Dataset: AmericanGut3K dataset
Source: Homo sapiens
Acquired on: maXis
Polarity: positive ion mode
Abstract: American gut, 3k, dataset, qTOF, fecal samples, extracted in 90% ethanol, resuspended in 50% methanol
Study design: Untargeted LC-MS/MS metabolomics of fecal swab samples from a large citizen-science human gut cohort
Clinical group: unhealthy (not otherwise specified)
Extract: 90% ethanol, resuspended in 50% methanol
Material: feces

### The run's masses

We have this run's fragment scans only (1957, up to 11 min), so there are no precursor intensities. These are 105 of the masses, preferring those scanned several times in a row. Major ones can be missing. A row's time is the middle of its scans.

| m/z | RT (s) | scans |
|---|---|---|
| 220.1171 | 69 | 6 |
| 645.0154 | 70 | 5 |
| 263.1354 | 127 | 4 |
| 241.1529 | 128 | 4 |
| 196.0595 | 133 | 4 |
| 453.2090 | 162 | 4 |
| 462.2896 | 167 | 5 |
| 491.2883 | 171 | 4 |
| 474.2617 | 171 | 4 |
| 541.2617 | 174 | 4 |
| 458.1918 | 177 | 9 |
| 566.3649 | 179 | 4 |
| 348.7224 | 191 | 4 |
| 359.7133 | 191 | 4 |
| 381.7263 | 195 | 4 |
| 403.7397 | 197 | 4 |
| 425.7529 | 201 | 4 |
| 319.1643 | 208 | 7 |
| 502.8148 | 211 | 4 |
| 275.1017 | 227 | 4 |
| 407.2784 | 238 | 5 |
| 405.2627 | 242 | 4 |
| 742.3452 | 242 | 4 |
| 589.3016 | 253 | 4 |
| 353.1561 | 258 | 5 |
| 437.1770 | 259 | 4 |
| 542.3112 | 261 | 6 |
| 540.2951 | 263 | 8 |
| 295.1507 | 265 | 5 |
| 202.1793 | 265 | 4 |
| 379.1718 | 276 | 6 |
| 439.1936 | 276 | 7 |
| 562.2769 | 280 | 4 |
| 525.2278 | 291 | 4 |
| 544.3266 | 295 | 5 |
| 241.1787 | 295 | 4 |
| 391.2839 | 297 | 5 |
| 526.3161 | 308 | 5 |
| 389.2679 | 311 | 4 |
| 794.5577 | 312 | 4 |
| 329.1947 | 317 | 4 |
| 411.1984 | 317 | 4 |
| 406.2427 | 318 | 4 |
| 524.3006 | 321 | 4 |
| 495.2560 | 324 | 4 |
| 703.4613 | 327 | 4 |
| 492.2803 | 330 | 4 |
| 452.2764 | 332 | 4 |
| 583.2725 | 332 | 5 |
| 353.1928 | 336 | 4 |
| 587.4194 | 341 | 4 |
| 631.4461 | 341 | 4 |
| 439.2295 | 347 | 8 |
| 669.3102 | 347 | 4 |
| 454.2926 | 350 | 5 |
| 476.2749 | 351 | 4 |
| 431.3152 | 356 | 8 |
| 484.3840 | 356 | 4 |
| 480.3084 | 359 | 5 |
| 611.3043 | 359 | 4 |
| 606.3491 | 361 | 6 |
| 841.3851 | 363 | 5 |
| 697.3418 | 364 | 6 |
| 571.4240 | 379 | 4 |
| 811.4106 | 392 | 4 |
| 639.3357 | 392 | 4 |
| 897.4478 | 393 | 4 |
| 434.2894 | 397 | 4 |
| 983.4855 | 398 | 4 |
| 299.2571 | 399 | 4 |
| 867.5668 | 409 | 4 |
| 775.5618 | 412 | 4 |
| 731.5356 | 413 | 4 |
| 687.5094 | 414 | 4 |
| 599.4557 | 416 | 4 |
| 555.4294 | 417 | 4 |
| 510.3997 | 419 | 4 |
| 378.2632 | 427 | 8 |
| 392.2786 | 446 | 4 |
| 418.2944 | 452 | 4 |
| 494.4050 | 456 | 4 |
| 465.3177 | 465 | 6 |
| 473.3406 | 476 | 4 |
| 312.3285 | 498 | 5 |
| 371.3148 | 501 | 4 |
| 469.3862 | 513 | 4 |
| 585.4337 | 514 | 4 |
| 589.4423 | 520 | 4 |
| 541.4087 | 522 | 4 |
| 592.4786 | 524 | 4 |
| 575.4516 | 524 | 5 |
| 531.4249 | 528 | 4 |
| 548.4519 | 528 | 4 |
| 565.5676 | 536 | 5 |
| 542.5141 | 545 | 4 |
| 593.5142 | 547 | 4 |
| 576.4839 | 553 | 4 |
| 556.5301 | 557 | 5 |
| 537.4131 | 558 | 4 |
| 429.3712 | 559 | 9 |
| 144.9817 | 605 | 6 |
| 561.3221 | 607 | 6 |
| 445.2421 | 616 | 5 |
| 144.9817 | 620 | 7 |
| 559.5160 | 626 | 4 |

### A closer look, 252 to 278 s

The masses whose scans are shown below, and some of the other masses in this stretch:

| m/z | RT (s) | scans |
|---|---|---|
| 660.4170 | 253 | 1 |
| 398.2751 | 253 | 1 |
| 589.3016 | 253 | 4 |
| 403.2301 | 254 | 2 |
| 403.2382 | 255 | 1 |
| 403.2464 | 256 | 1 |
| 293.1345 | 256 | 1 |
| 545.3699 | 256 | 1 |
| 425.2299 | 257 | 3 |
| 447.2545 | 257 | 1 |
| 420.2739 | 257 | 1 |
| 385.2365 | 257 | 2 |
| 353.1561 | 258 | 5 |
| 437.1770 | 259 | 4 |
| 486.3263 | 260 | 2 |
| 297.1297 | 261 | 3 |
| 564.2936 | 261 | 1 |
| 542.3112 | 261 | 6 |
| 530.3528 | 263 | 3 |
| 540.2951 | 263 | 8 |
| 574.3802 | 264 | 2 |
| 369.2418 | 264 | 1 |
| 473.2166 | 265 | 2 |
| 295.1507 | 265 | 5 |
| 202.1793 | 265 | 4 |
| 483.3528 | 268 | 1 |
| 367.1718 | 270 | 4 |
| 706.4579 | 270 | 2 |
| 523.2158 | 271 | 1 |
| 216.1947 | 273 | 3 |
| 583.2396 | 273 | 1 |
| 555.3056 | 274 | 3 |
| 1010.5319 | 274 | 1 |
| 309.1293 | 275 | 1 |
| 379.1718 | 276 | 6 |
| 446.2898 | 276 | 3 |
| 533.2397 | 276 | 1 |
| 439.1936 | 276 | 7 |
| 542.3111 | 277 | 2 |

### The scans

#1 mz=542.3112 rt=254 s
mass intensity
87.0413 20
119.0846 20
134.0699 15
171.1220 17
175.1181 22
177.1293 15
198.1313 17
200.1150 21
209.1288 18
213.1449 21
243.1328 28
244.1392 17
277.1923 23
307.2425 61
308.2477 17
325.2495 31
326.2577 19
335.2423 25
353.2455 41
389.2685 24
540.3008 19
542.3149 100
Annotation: Fragments with one fitting formula: 119.0846 C9H11+. Formula: undetermined. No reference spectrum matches.

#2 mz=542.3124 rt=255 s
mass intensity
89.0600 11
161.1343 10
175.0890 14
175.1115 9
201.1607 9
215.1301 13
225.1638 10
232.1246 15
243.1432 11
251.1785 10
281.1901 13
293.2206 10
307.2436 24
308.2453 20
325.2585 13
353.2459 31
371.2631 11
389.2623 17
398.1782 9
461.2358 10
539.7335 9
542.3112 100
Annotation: Fragments with one fitting formula: 89.0600 C4H9O2+. Formula: undetermined. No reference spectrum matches.

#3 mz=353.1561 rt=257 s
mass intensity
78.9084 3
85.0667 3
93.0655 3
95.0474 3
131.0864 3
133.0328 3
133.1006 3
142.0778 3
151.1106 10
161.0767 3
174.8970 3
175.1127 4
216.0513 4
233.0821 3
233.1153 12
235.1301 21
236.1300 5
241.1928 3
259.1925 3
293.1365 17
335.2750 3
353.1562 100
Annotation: Ion formula probably C16H26NaO7+. This scan alone may not settle the call. Estimated probability 0.90.
Peak assignments: 133.1006 C10H13+; 151.1106 C10H15O+; 353.1562 C16H26NaO7+ precursor

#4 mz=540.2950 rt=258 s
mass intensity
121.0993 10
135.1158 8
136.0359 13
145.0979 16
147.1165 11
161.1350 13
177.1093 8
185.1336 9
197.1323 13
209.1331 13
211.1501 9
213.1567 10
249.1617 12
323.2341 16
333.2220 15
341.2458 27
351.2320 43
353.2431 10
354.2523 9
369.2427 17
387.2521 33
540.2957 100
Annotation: Tentative formulas, best first: C26H47NNaO7S+, score 0.50. Top candidate: [M+Na]+ of C26H47NO7S. Under C26H47NNaO7S+: peaks explained: 211.1501 C13H23S+, 185.1336 C11H21S+, 161.1350 C9H21S+, 147.1165 C11H15+, 136.0359 C5H7NNaO2+, 135.1158 C10H15+. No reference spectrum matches.

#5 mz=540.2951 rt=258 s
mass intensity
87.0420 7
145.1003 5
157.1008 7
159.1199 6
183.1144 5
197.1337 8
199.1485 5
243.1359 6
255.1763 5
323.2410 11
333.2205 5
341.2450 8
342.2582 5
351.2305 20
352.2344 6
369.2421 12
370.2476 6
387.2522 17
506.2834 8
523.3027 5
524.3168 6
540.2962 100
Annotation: Fragments with one fitting formula: 157.1008 C12H13+, 145.1003 C11H13+. Formula: undetermined. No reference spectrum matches.

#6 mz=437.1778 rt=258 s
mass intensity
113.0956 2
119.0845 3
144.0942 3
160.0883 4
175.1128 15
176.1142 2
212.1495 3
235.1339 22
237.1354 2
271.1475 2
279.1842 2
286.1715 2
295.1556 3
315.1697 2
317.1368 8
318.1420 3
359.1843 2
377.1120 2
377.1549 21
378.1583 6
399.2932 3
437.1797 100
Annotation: Ion formula C20H30NaO9+; adduct and structure open. This scan alone may not settle the call.

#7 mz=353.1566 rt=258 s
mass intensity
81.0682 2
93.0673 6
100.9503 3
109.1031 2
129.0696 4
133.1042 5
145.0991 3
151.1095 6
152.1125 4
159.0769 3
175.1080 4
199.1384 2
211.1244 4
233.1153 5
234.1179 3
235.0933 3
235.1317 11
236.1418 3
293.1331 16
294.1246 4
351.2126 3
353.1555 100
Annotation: Ion formula probably C16H26NaO7+. Estimated probability 0.61.
Peak assignments: 129.0696 C10H9+; 151.1095 C8H16NaO+; 159.0769 C9H12NaO+; 175.1080 C10H16NaO+; 235.1317 C14H19O3+; 293.1331 C14H22NaO5+ (loss of C2H4O2); 353.1555 C16H26NaO7+ precursor

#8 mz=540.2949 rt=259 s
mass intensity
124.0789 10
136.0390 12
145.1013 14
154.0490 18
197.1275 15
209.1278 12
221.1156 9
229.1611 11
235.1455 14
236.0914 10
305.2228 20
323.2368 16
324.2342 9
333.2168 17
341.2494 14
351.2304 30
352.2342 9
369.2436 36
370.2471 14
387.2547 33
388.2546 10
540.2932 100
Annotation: Fragments with one fitting formula: 145.1013 C11H13+. Formula: undetermined. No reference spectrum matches.

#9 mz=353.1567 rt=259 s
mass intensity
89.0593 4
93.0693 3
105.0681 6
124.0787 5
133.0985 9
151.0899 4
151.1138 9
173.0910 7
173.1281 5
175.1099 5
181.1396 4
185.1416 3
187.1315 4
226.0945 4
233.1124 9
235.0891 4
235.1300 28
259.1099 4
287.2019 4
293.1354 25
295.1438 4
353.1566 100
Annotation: Ion formula probably C16H26NaO7+. Estimated probability 0.59.
Peak assignments: 89.0593 C4H9O2+; 93.0693 C7H9+; 175.1099 C12H15O+; 187.1315 C10H19O3+; 233.1124 C12H18NaO3+; 353.1566 C16H26NaO7+ precursor

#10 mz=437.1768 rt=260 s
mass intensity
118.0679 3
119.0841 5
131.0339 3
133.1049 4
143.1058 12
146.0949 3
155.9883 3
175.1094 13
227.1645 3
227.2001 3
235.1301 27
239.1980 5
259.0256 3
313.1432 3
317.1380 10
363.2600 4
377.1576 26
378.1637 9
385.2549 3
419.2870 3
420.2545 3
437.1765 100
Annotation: Ion formula probably C20H30NaO9+. Estimated probability 0.82.
Peak assignments: 119.0841 C9H11+; 131.0339 C5H7O4+; 143.1058 C8H15O2+; 227.1645 C13H23O3+; 227.2001 C14H27O2+; 313.1432 C19H21O4+; 317.1380 C18H21O5+; 437.1765 C20H30NaO9+ precursor

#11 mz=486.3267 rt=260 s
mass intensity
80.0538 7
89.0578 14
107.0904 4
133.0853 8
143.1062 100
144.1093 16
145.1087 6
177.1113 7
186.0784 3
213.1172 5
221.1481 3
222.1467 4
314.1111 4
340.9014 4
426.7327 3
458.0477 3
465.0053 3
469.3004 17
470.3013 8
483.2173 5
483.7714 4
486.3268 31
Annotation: Ion formula probably C22H48NO10+. This ion alone may not settle the call. Estimated probability 0.89.
Peak assignments: 133.0853 C6H13O3+; 143.1062 C8H15O2+; 177.1113 C8H17O4+; 469.3004 C22H45O10+ (loss of NH3); 486.3268 C22H48NO10+ precursor

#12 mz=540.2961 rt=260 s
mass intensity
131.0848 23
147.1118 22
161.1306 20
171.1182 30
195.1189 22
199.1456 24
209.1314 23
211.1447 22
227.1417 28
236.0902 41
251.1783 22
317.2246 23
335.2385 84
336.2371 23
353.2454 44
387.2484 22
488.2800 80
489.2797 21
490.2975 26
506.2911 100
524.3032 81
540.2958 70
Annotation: Fragments with one fitting formula: 131.0848 C10H11+. Formula: undetermined. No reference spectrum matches.

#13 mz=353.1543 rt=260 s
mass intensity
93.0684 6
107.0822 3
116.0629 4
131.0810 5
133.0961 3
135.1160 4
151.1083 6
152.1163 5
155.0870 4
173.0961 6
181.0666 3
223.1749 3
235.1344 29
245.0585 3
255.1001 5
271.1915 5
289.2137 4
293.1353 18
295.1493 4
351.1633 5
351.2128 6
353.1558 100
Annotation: Ion formula C16H26NaO7+; adduct and structure open. This scan alone may not settle the call.

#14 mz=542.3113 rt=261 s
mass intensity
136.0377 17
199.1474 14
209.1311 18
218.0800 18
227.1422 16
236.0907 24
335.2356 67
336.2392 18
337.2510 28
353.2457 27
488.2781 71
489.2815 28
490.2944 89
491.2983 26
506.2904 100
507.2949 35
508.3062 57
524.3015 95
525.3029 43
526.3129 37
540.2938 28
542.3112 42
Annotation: C31H44NO7+; most likely C31H43NO7 as [M+H]+. No structure assigned. This scan alone may not settle the call. Estimated probability 0.71.
Peak assignments: 136.0377 C7H6NO2+; 199.1474 C15H19+; 209.1311 C16H17+; 218.0800 C12H12NO3+; 227.1422 C16H19O+; 236.0907 C12H14NO4+; 335.2356 C24H31O+; 337.2510 C24H33O+; 353.2457 C24H33O2+; 488.2781 C31H38NO4+ (loss of 3 H2O); 506.2904 C31H40NO5+ (loss of 2 H2O); 524.3015 C31H42NO6+ (loss of H2O); 542.3112 C31H44NO7+ precursor

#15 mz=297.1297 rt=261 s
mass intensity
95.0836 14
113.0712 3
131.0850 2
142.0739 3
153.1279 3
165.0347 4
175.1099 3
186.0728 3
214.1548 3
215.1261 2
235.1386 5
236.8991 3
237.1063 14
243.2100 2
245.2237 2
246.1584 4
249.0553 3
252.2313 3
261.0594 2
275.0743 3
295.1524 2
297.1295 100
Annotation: Ion formula probably C13H22NaO6+.

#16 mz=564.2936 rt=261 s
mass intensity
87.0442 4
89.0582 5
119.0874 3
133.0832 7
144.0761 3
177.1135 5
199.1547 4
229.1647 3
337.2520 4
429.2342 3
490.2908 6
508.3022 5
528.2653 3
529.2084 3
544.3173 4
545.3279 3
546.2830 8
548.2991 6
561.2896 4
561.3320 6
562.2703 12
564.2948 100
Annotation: Elutes with scan 14, and the two masses fit one molecule, C31H43NO7, as [M+H]+ there and [M+Na]+ here. From this scan alone: Losses from the precursor: H2O to 546.2830, C2H2O3 to 490.2908. Fragments with one fitting formula: 89.0582 C4H9O2+, 87.0442 C4H7O2+. Formula: undetermined. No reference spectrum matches.

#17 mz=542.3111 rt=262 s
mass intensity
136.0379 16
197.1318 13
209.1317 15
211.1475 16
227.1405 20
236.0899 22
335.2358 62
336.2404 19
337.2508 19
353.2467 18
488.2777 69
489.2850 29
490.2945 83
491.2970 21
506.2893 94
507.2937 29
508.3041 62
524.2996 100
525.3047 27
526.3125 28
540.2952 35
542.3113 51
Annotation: C31H44NO7+; most likely C31H43NO7 as [M+H]+. No structure assigned. This scan alone may not settle the call. Estimated probability 0.74.
Peak assignments: 136.0379 C7H6NO2+; 197.1318 C15H17+; 209.1317 C16H17+; 211.1475 C16H19+; 227.1405 C16H19O+; 236.0899 C12H14NO4+; 335.2358 C24H31O+; 337.2508 C24H33O+; 353.2467 C24H33O2+; 488.2777 C31H38NO4+ (loss of 3 H2O); 506.2893 C31H40NO5+ (loss of 2 H2O); 524.2996 C31H42NO6+ (loss of H2O); 542.3113 C31H44NO7+ precursor

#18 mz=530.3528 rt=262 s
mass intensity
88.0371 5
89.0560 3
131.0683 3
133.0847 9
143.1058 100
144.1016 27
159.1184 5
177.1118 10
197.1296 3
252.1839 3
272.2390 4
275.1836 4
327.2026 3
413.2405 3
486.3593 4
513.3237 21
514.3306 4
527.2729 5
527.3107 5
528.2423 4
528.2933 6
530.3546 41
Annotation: Ion formula C24H52NO11+; adduct and structure open. Estimated probability 0.96. Class: Fatty Acyls. This scan alone may not settle the call.
Peak assignments: 133.0847 C6H13O3+; 143.1058 C8H15O2+; 177.1118 C8H17O4+; 275.1836 C14H27O5+; 513.3237 C24H49O11+ (loss of NH3); 530.3546 C24H52NO11+ precursor

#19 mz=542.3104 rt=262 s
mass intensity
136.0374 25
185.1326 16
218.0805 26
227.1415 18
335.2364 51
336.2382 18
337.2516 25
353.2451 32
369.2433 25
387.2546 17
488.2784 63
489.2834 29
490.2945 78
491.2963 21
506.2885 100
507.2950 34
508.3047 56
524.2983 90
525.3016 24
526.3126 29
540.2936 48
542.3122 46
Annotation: C31H44NO7+; most likely C31H43NO7 as [M+H]+. No structure assigned. This scan alone may not settle the call. Estimated probability 0.74.
Peak assignments: 136.0374 C7H6NO2+; 185.1326 C14H17+; 218.0805 C12H12NO3+; 227.1415 C16H19O+; 335.2364 C24H31O+; 337.2516 C24H33O+; 353.2451 C24H33O2+; 369.2433 C24H33O3+; 488.2784 C31H38NO4+ (loss of 3 H2O); 506.2885 C31H40NO5+ (loss of 2 H2O); 524.2983 C31H42NO6+ (loss of H2O); 542.3122 C31H44NO7+ precursor

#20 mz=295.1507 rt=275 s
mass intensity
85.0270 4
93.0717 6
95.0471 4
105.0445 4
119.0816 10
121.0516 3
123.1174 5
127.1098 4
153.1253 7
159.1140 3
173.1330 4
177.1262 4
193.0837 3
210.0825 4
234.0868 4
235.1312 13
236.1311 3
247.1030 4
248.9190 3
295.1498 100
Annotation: Ion formula probably C14H24NaO5+. This scan alone may not settle the call. Estimated probability 0.82.
Peak assignments: 85.0270 C4H5O2+; 95.0471 C4H8NaO+; 123.1174 C9H15+; 127.1098 C8H15O+; 177.1262 C12H17O+; 235.1312 C14H19O3+; 295.1498 C14H24NaO5+ precursor

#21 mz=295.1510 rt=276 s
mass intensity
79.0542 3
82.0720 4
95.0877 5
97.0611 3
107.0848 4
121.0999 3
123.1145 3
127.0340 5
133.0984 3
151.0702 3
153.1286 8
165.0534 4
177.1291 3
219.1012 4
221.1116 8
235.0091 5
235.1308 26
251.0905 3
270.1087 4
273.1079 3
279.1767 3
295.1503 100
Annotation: Ion formula probably C14H24NaO5+.

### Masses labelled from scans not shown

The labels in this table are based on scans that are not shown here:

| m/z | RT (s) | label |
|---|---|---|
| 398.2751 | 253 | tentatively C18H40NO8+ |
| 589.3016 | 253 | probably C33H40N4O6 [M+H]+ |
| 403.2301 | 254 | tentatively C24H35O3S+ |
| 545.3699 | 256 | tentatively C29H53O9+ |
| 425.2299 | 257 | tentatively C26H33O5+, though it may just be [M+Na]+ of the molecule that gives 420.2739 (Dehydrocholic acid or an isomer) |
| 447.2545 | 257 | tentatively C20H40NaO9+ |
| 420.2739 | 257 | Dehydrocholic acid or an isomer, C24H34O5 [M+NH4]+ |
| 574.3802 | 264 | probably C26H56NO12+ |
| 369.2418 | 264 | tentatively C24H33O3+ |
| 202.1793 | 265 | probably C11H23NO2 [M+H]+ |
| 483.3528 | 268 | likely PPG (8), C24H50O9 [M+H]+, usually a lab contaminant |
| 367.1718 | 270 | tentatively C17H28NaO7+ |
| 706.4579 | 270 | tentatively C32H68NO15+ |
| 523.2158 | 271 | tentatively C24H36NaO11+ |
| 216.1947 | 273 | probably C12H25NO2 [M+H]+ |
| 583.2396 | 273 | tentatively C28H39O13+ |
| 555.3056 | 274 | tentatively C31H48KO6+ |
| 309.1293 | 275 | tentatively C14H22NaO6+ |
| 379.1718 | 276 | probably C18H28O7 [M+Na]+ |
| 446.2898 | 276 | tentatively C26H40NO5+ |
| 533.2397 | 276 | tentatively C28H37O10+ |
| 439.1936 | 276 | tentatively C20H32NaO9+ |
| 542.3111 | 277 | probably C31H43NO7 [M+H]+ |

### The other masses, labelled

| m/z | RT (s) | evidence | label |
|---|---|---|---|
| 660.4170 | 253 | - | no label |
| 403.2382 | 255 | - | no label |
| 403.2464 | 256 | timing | probably [M+H]+ of the molecule that gives 420.2739 (Dehydrocholic acid or an isomer) |
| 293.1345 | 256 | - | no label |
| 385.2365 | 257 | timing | probably [M+H-H2O]+ of the molecule that gives 420.2739 (Dehydrocholic acid or an isomer) |
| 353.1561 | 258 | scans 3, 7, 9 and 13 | tentatively C16H26NaO7+ |
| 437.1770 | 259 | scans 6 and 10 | probably C20H30NaO9+ |
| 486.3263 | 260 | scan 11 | tentatively C22H48NO10+ |
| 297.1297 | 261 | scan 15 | tentatively C13H22NaO6+ |
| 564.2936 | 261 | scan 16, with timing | probably [M+Na]+ of the molecule that gives 542.3112 (C31H43NO7) |
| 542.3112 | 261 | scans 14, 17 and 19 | probably C31H43NO7 [M+H]+ |
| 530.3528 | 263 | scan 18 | probably C24H52NO11+ |
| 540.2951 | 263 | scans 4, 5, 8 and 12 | no label |
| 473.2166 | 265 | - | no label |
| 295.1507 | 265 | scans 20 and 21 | tentatively C14H24NaO5+ |
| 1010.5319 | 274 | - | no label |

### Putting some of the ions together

- At 257 s, 3 masses probably come from one molecule, Dehydrocholic acid or an isomer (C24H34O5): 420.2739 [M+NH4]+, 403.2464 [M+H]+ and 385.2365 [M+H-H2O]+.
- At 261 s, 2 masses probably come from one molecule, C31H43NO7: 542.3112 [M+H]+ and 564.2936 [M+Na]+.